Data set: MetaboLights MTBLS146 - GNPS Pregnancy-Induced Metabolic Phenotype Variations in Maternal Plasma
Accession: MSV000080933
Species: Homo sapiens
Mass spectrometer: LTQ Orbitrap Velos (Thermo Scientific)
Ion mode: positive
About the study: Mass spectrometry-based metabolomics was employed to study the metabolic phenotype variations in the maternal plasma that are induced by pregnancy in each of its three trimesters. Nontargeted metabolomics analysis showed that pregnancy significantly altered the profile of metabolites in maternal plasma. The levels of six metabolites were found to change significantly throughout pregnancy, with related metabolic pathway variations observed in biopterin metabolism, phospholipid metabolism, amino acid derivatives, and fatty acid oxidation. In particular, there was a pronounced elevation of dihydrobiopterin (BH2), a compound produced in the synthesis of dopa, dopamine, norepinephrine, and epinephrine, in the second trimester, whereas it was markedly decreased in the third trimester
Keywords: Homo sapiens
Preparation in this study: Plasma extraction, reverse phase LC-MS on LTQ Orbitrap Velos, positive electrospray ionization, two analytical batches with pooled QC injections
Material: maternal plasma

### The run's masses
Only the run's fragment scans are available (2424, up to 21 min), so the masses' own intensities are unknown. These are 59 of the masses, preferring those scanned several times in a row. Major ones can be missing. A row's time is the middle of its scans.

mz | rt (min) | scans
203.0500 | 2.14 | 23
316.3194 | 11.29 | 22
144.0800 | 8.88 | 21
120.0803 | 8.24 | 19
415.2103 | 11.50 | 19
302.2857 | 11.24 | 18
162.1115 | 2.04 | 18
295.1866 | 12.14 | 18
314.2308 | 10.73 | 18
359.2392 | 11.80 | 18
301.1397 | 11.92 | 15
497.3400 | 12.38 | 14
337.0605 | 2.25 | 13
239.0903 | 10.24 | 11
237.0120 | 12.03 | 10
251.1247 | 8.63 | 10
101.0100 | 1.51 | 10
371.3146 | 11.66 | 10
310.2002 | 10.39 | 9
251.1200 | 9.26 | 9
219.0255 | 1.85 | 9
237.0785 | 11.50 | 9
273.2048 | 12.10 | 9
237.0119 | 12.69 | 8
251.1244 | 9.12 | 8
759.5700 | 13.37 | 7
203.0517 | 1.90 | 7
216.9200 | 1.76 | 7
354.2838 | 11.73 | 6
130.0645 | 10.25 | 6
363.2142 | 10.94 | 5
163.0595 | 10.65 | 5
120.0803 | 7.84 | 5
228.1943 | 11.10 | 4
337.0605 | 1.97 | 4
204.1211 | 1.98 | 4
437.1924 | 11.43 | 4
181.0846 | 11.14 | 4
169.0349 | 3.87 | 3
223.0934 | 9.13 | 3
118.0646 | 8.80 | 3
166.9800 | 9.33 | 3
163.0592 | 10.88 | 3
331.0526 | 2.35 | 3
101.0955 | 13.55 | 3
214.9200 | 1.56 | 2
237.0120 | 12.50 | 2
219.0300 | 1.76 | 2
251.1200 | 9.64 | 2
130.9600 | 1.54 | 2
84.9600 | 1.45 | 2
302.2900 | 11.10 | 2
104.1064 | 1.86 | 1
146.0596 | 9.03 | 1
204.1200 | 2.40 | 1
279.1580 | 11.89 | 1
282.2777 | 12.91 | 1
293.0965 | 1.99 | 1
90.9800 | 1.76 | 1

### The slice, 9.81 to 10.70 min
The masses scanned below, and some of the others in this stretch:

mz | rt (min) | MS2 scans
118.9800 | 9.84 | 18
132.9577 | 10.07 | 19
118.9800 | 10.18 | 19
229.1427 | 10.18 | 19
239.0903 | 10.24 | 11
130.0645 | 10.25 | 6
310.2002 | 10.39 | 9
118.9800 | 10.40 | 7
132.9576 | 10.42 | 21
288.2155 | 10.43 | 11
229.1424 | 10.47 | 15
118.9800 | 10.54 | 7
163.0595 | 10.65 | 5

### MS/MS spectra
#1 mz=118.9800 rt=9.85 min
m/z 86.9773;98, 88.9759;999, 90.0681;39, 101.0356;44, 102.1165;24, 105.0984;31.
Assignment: Reads as inorganic or metal-containing ion.

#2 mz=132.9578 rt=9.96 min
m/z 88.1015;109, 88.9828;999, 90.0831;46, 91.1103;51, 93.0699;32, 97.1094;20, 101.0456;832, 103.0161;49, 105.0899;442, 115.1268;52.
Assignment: Reads as inorganic or metal-containing ion. A better scan would help confirm this.

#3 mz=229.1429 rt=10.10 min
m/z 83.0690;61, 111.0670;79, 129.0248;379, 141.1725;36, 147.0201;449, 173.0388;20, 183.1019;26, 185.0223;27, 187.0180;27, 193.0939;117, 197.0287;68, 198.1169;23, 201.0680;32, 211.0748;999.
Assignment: Tentative composition C12H21O4+. A better scan would help confirm this. Some main peaks are unassigned, so the spectrum may be mixed.

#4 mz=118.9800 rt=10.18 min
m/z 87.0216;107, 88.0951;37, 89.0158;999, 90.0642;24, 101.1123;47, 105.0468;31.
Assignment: Reads as inorganic or metal-containing ion. A better scan would help confirm this.

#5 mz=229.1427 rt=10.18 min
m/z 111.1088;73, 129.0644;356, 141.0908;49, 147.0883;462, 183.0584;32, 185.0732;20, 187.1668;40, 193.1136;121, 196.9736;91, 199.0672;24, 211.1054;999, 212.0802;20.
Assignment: Tentative composition C12H21O4+. A better scan would help confirm this. Some main peaks are unassigned, so the spectrum may be mixed.

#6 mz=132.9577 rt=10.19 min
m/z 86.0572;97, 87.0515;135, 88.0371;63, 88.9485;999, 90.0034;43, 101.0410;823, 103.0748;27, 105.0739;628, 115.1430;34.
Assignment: Reads as inorganic or metal-containing ion. A better scan would help confirm this.

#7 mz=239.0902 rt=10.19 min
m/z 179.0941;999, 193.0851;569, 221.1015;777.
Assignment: Precursor loses CH2O2 to 193.0851. Tentative composition C12H15O5+. A better scan would help confirm this. Some main peaks are unassigned, so the spectrum may be mixed.

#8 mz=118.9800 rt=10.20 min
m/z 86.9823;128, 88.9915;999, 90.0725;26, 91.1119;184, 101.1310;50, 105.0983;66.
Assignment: Reads as inorganic or metal-containing ion. A better scan would help confirm this.

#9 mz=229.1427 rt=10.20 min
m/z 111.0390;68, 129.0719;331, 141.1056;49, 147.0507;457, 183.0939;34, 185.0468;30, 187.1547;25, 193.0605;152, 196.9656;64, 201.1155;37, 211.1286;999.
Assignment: Tentative composition C12H21O4+. A better scan would help confirm this.

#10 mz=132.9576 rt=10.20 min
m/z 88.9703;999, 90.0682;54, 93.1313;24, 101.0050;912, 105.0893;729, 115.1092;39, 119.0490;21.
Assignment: Reads as inorganic or metal-containing ion. A better scan would help confirm this.

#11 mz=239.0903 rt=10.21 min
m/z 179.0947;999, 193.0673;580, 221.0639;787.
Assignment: Tentative composition C12H15O5+. A better scan would help confirm this. Some main peaks are unassigned, so the spectrum may be mixed.

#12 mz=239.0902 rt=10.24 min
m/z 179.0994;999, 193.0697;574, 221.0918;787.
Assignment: Tentative composition C12H15O5+. A better scan would help confirm this. Some main peaks are unassigned, so the spectrum may be mixed.

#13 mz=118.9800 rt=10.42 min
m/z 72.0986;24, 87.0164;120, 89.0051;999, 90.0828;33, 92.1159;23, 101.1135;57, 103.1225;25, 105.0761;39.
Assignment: Reads as inorganic or metal-containing ion. A better scan would help confirm this.

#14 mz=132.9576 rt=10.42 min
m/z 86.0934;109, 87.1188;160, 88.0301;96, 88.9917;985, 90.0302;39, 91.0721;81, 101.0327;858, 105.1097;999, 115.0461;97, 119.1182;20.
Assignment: Reads as inorganic or metal-containing ion. A better scan would help confirm this.

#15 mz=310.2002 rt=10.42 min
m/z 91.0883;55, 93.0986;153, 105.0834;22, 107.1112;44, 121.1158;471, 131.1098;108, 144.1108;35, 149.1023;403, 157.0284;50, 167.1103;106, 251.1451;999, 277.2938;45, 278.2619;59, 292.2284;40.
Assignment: Tentative composition C15H29NNaO4+. Another ion of the same compound would help confirm this. Some main peaks are unassigned, so the spectrum may be mixed.

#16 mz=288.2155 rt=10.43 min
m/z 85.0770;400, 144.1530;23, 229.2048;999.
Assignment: Tentative composition C15H30NO4+. A better scan would help confirm this.

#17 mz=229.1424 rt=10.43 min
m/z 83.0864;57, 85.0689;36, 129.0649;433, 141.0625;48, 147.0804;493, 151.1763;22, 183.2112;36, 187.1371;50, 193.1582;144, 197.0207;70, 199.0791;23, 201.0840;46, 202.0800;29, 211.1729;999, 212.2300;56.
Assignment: Tentative composition C12H21O4+. A better scan would help confirm this. Some main peaks are unassigned, so the spectrum may be mixed.

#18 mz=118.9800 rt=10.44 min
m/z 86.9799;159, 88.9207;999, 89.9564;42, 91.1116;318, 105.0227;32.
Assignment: Reads as inorganic or metal-containing ion. A better scan would help confirm this.

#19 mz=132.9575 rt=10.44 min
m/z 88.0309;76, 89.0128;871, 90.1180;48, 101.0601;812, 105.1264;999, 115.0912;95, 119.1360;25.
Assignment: Reads as inorganic or metal-containing ion. A better scan would help confirm this.

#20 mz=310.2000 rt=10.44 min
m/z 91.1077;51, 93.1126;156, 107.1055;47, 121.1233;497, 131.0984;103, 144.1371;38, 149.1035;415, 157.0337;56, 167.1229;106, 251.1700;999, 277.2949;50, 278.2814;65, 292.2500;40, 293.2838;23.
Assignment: Tentative composition C15H29NNaO4+. Another ion of the same compound would help confirm this. Some main peaks are unassigned, so the spectrum may be mixed.

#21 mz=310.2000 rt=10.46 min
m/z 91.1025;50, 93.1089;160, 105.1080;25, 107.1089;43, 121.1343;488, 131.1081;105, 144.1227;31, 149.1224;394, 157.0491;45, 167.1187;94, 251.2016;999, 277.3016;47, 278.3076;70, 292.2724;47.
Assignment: Tentative composition C15H29NNaO4+. Another ion of the same compound would help confirm this. Some main peaks are unassigned, so the spectrum may be mixed.

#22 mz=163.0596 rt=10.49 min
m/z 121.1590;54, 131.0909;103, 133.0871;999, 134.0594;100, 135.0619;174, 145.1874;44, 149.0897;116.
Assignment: Tentative composition C6H11O5+. A better scan would help confirm this. Some main peaks are unassigned, so the spectrum may be mixed.

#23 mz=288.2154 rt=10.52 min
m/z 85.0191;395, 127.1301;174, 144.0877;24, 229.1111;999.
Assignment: Tentative composition C15H30NO4+. A better scan would help confirm this. Some main peaks are unassigned, so the spectrum may be mixed.

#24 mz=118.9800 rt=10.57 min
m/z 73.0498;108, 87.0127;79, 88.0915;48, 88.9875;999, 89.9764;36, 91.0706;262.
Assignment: Reads as inorganic or metal-containing ion. A better scan would help confirm this.

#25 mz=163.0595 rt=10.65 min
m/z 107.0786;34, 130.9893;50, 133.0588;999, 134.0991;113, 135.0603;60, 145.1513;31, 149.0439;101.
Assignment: Tentative composition C6H11O5+. A better scan would help confirm this. Some main peaks are unassigned, so the spectrum may be mixed.

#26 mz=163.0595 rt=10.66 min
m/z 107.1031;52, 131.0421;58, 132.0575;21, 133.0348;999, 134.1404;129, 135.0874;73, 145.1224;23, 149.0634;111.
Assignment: Tentative composition C6H11O5+. A better scan would help confirm this. Some main peaks are unassigned, so the spectrum may be mixed.

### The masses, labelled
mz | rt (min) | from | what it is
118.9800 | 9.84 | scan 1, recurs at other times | probably an inorganic or metal-containing ion (perhaps background, or a peak's tail)
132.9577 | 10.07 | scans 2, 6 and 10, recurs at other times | probably an inorganic or metal-containing ion (perhaps background, or a peak's tail)
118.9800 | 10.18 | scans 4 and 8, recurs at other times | probably an inorganic or metal-containing ion (perhaps background, or a peak's tail)
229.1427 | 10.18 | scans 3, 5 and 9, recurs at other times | tentatively C12H21O4+ (the spectrum may be mixed) (perhaps background, or a peak's tail)
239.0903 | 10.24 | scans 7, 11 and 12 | tentatively C12H15O5+ (the spectrum may be mixed)
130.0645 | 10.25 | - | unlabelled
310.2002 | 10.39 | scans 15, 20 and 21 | tentatively C15H29NNaO4+ (the spectrum may be mixed)
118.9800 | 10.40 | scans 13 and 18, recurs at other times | probably an inorganic or metal-containing ion (perhaps background, or a peak's tail)
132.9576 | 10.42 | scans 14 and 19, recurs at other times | probably an inorganic or metal-containing ion (perhaps background, or a peak's tail)
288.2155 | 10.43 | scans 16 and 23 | tentatively C15H30NO4+
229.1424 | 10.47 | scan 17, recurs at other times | tentatively C12H21O4+ (the spectrum may be mixed) (perhaps background, or a peak's tail)
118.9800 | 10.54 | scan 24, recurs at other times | probably an inorganic or metal-containing ion (perhaps background, or a peak's tail)
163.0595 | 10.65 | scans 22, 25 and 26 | tentatively C6H11O5+ (the spectrum may be mixed)